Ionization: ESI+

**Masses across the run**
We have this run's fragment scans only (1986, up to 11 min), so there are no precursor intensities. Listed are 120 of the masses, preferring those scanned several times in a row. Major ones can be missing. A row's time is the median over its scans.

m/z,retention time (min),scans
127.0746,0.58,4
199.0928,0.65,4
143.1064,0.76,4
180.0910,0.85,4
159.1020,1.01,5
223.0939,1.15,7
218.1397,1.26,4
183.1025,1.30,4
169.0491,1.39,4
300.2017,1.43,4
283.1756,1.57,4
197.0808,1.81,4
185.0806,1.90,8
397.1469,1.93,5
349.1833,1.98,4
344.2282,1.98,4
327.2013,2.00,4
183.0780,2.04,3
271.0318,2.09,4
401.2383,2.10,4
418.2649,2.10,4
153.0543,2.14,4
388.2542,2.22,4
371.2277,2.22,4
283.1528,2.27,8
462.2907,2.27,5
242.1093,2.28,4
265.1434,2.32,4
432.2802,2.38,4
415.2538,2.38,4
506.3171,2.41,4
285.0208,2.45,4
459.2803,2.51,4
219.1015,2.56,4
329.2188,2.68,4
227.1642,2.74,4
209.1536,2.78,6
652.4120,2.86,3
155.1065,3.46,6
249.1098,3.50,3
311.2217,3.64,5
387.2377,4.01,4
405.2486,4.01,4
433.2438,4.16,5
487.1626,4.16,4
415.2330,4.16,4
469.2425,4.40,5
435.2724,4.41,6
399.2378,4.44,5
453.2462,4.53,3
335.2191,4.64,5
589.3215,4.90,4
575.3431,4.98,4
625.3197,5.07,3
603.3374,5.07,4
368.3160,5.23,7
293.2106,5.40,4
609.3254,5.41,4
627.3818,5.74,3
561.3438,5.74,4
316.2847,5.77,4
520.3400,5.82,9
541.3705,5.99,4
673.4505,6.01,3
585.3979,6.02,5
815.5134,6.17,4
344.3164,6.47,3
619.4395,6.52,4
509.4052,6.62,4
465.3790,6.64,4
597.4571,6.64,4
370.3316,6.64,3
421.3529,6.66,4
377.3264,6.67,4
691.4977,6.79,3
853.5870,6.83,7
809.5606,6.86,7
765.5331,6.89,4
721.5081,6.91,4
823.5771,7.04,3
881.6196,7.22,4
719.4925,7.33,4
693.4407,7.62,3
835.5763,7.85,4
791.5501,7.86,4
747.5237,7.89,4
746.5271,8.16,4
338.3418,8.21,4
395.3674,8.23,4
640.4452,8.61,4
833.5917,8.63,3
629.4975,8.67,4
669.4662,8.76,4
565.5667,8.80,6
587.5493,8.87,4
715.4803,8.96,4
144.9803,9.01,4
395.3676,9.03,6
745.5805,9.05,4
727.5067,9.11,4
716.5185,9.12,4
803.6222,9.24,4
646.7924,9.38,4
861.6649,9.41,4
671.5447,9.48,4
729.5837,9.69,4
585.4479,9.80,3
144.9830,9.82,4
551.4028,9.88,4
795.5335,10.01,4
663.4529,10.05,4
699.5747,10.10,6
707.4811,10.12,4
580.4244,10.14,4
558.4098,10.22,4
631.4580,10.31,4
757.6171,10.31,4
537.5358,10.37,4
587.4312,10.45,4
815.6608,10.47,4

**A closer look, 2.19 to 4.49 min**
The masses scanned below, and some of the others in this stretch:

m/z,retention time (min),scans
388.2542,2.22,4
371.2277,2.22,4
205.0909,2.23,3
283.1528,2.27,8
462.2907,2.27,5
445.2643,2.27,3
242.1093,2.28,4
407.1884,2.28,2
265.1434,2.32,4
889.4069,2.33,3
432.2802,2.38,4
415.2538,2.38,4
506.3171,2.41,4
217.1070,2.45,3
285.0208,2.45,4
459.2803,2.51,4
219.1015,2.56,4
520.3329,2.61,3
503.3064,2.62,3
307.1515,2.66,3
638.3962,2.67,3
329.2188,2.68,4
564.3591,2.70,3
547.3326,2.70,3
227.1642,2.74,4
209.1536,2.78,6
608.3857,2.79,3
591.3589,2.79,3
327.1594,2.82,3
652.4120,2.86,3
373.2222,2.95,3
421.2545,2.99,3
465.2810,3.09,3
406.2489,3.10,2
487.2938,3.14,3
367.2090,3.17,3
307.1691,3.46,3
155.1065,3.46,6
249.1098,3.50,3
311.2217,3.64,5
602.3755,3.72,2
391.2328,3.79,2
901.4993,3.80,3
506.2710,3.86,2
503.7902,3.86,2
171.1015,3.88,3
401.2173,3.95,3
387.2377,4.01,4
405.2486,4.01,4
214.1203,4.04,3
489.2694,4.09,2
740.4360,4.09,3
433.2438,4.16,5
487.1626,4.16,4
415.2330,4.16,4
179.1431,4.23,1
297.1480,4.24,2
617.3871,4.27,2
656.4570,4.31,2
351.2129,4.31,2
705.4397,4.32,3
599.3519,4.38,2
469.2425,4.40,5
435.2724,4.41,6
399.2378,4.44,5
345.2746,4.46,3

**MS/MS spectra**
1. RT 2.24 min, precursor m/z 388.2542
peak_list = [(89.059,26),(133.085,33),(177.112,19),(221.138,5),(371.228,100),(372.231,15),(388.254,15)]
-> Ion formula C16H38NO9+; adduct and structure open.

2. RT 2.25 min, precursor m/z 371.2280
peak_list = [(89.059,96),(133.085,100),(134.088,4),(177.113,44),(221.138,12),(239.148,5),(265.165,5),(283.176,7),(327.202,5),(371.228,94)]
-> Ion formula C16H35O9+; adduct and structure open. A better scan would help confirm this. Confidence 0.97.
Fragment ions:
371.228: precursor
239.148: C10H23O6+
221.138: C10H21O5+
133.085: C6H13O3+
89.059: C4H9O2+

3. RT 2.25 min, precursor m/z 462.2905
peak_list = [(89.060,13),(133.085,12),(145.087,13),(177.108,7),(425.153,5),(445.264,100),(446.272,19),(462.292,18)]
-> Tentative composition C19H44NO11+. This ion alone may not settle the call.

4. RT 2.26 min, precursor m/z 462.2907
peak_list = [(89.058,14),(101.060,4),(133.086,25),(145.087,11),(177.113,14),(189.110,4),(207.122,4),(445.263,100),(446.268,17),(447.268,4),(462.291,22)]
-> Tentative composition C19H44NO11+. This ion alone may not settle the call. Confidence 0.84.
Fragment ions:
462.291: precursor
445.263: C19H41O11+ (loss of NH3)
207.122: C9H19O5+
101.060: C5H9O2+
89.058: C4H9O2+

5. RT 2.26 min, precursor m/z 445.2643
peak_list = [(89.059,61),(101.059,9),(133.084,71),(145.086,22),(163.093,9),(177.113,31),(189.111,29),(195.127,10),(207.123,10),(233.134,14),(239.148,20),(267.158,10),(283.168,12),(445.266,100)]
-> By mass alone: 145.086 C7H13O3+, 101.059 C5H9O2+.

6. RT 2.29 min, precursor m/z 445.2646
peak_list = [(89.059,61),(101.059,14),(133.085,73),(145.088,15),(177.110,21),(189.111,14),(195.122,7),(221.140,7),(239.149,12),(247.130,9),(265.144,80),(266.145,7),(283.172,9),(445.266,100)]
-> By mass alone: 133.085 C6H13O3+, 101.059 C5H9O2+.

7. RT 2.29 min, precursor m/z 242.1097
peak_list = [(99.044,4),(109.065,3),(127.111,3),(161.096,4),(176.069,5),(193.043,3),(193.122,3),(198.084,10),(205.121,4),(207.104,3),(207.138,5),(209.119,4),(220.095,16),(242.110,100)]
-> By mass alone: 99.044 C5H7O2+.

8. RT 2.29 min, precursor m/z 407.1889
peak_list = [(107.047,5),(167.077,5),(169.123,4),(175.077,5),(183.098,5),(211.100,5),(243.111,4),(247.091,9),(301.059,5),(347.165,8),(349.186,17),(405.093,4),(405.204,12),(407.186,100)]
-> Tentative composition C16H32NaO10+.

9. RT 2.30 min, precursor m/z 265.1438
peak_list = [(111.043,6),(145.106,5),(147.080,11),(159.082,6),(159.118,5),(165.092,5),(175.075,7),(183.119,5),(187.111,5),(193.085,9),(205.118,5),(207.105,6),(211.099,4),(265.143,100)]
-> Ion formula C15H21O4+; adduct and structure open.

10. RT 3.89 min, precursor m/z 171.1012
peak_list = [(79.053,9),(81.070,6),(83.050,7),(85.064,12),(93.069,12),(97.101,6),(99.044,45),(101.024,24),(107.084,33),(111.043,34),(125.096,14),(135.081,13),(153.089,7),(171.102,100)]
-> C9H15O3+; most likely C9H14O3 as [M+H]+. No structure assigned. Confidence 0.95.
Fragment ions:
171.102: precursor
125.096: C8H13O+ (loss of CH2O2)
107.084: C8H11+ (loss of CH2O2 + H2O)
101.024: C4H5O3+ (loss of C5H10)
99.044: C5H7O2+ (loss of C4H8O)
97.101: C7H13+ (loss of C2H2O3)
93.069: C7H9+ (loss of C2H6O3)
85.064: C5H9O+ (loss of C4H6O2)
81.070: C6H9+ (loss of C3H6O3)
79.053: C6H7+ (loss of C3H8O3)

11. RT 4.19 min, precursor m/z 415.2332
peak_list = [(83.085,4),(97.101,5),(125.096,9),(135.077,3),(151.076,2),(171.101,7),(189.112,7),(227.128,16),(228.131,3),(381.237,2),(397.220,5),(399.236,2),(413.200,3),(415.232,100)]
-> Tentative composition C21H35O8+. This ion alone may not settle the call. Confidence 0.69.
Fragment ions:
415.232: precursor
397.220: C21H33O7+ (loss of H2O)
189.112: C9H17O4+
171.101: C9H15O3+
125.096: C8H13O+
97.101: C7H13+
83.085: C6H11+

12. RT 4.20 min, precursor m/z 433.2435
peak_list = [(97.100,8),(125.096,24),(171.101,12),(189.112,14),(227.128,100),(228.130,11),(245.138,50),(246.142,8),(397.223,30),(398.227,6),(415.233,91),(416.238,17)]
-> Ion formula C21H37O9+; adduct and structure open.

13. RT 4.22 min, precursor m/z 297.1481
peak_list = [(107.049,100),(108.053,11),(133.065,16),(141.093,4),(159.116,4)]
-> Ion formula C19H21O3+; adduct and structure open. A better scan would help confirm this. Confidence 0.97.
Fragment ions:
159.116: C12H15+
133.065: C9H9O+
107.049: C7H7O+
Structure candidates for C19H20O3 [M+H]+, most likely first:
18% Platyphyllenone, O=C(C=CCCc1ccc(O)cc1)CCc1ccc(O)cc1
82% not listed

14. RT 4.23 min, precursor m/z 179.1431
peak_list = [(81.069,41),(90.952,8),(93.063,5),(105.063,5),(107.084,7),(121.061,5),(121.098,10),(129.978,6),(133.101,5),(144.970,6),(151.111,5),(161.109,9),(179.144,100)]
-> Mass differences fit C2H4 to 151.111, C2H6O to 133.101. By mass alone: 151.111 C10H15O+, 133.101 C10H13+.

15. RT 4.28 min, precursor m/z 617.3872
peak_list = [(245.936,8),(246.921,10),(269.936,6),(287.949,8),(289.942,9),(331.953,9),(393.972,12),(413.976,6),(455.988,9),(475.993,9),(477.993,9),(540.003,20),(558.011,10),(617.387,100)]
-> Tentative composition C30H58NaO11+. A better scan would help confirm this.

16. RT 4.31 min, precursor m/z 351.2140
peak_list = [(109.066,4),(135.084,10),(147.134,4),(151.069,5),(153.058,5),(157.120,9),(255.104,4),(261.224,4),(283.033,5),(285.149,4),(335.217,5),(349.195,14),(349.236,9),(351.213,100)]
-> Tentative composition C18H32NaO5+. A better scan would help confirm this.

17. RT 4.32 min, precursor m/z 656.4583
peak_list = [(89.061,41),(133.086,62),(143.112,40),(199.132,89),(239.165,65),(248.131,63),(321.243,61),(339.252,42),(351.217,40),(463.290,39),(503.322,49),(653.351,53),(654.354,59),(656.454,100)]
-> Tentative composition C32H66NO12+. This spectrum alone may not be enough to confirm it.

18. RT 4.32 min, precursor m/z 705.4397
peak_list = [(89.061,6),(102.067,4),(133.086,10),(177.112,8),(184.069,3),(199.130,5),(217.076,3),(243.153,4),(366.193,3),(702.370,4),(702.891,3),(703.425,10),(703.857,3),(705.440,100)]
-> By mass alone: 133.086 C6H13O3+.

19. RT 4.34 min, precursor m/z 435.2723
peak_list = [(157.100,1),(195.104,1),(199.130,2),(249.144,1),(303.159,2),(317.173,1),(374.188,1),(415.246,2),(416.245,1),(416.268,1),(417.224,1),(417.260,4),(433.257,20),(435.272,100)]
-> Tentative composition C23H40NaO6+. A better scan would help confirm this.

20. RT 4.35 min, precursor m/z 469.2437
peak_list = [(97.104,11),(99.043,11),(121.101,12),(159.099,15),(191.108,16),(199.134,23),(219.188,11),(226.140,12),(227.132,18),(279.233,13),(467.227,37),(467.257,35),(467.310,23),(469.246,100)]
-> By mass alone: 121.101 C9H13+.

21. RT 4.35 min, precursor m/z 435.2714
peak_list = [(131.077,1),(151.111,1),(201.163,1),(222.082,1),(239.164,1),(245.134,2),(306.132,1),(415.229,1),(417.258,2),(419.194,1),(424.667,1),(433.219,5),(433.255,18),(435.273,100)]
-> By mass alone: 151.111 C10H15O+.

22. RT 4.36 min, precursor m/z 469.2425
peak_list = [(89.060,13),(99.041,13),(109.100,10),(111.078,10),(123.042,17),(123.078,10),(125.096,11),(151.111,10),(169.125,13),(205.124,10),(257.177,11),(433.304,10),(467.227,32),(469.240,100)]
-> Tentative composition C23H34N4NaO5+. This ion alone may not settle the call. Confidence 0.67.
Fragment ions:
469.240: precursor
257.177: C17H23NO+•
151.111: C10H15O+
125.096: C8H13O+
123.078: C6H12NaO+
123.042: C5H8NaO2+
109.100: C8H13+
99.041: C3H8NaO2+

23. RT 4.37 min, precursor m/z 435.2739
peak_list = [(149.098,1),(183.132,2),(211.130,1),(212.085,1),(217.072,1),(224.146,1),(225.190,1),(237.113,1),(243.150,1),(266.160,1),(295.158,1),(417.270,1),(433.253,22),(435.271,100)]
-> Tentative composition C25H39O6+. A better scan would help confirm this.

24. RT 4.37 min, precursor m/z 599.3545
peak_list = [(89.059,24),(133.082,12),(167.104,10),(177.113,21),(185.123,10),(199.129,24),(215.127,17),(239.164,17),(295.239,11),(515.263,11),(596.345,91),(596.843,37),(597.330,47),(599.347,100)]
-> By mass alone: 89.059 C4H9O2+.

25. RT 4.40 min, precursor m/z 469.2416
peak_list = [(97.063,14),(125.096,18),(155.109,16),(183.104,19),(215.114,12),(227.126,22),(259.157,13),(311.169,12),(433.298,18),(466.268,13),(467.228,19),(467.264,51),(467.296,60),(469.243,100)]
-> By mass alone: 125.096 C8H13O+.

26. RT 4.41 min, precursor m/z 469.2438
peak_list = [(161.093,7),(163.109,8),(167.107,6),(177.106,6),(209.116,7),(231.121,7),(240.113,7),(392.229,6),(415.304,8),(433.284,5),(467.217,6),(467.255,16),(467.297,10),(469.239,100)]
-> Tentative composition C23H34N4NaO5+. This ion alone may not settle the call.

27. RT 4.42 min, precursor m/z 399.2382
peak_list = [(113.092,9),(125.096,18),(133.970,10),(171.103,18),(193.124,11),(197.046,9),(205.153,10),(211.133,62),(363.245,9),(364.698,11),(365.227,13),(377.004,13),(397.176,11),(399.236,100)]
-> Tentative composition C21H35O7+. A better scan would help confirm this.

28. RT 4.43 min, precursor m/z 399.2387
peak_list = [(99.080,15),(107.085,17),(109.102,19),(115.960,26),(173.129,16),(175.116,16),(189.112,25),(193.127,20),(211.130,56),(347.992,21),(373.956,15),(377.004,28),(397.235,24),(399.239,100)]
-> By mass alone: 107.085 C8H11+, 99.080 C6H11O+.

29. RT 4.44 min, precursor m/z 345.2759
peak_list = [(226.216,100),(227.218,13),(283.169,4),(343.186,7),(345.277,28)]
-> Tentative composition C18H37N2O4+. A better scan would help confirm this. Confidence 0.66.
Fragment ions:
345.277: precursor
226.216: C14H28NO+
Structure candidates for C18H36N2O4 [M+H]+, most likely first:
32% CCCCCCCCCCCC(=O)NCCN(CCO)CC(=O)O
68% not listed

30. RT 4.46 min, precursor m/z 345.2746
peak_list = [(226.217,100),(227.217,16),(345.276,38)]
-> Tentative composition C18H37N2O4+. A better scan would help confirm this. Confidence 0.73.
Fragment ions:
345.276: precursor
226.217: C14H28NO+
Structure candidates for C18H36N2O4 [M+H]+, most likely first:
30% CCCCCCCCCCCC(=O)NCCN(CCO)CC(=O)O
70% not listed

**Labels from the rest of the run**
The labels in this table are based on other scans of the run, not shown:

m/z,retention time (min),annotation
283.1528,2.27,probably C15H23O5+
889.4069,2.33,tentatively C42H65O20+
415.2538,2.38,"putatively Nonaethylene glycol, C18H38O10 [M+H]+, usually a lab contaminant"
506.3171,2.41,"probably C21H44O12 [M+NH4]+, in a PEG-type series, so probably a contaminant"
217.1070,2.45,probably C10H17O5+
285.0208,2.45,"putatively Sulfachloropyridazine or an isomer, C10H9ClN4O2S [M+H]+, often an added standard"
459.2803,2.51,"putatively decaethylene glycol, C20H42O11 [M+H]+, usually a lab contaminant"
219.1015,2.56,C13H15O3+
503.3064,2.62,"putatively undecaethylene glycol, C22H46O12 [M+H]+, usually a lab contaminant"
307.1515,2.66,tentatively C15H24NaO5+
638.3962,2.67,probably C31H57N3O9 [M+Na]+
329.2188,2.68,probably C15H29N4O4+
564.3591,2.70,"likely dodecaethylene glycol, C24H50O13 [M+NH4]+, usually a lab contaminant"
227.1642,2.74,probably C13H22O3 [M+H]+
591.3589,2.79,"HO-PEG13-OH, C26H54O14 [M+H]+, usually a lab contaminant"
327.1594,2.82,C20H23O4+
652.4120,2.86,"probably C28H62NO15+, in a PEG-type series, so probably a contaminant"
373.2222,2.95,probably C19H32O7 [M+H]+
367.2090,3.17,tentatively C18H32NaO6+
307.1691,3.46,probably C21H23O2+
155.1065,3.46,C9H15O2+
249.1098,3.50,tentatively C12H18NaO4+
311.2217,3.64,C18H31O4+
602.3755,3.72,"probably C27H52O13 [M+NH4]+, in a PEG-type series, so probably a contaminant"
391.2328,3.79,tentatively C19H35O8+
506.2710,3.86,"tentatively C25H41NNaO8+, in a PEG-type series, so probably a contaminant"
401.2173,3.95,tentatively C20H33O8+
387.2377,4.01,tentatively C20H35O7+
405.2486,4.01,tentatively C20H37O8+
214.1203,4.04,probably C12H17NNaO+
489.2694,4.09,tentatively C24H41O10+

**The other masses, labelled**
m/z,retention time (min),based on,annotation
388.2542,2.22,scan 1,probably C16H38NO9+
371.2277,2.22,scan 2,"probably C16H35O9+, in a PEG-type series, so probably a contaminant"
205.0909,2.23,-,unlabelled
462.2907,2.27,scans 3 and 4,"tentatively C19H44NO11+, in a PEG-type series, so probably a contaminant"
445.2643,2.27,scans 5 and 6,unlabelled
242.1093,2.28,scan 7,unlabelled
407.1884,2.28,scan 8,tentatively C16H32NaO10+
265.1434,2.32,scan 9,probably C15H21O4+
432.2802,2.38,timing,"probably [M+NH4]+ of the molecule that gives 415.2538 (putatively Nonaethylene glycol), usually a lab contaminant"
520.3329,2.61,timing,"probably [M+NH4]+ of the molecule that gives 503.3064 (putatively undecaethylene glycol), usually a lab contaminant"
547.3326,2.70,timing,"probably [M+H]+ of the molecule that gives 564.3591 (likely dodecaethylene glycol), usually a lab contaminant"
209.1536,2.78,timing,probably [M+H-H2O]+ of the molecule that gives 227.1642 (C13H22O3)
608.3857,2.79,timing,"probably [M+NH4]+ of the molecule that gives 591.3589 (HO-PEG13-OH), usually a lab contaminant"
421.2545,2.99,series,"probably an ethoxylated polymer, one of a series with steps of C2H4O"
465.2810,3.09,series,"probably an ethoxylated polymer, one of a series with steps of C2H4O"
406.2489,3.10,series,"probably an ethoxylated polymer, one of a series with steps of C2H4O"
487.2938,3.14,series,"probably an ethoxylated polymer, one of a series with steps of C2H4O"
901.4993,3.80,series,"probably an ethoxylated polymer, one of a series with steps of C2H4O"
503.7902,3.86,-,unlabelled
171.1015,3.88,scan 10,probably C9H14O3 [M+H]+
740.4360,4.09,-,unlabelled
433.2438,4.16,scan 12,probably C21H37O9+
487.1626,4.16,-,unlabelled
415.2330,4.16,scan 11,tentatively C21H35O8+
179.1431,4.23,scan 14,unlabelled
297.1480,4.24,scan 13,probably C19H21O3+
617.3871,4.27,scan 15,tentatively C30H58NaO11+
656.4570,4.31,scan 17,tentatively C32H66NO12+
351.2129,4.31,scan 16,tentatively C18H32NaO5+
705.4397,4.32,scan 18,unlabelled
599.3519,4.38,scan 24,unlabelled
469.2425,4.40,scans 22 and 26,tentatively C23H34N4NaO5+
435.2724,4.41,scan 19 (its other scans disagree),tentatively C23H40NaO6+
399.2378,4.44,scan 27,tentatively C21H35O7+
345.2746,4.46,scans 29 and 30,tentatively C18H37N2O4+

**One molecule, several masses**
- At 2.38 min, 2 masses probably come from one molecule, putatively Nonaethylene glycol (C18H38O10), usually a lab contaminant: 415.2538 [M+H]+ and 432.2802 [M+NH4]+.
- At 2.62 min, 2 masses probably come from one molecule, putatively undecaethylene glycol (C22H46O12), usually a lab contaminant: 503.3064 [M+H]+ and 520.3329 [M+NH4]+.
- At 2.70 min, 2 masses probably come from one molecule, likely dodecaethylene glycol (C24H50O13), usually a lab contaminant: 564.3591 [M+NH4]+ and 547.3326 [M+H]+.
- At 2.74 min, 2 masses probably come from one molecule, C13H22O3: 227.1642 [M+H]+ and 209.1536 [M+H-H2O]+.
- At 2.79 min, 2 masses probably come from one molecule, HO-PEG13-OH (C26H54O14), usually a lab contaminant: 591.3589 [M+H]+ and 608.3857 [M+NH4]+.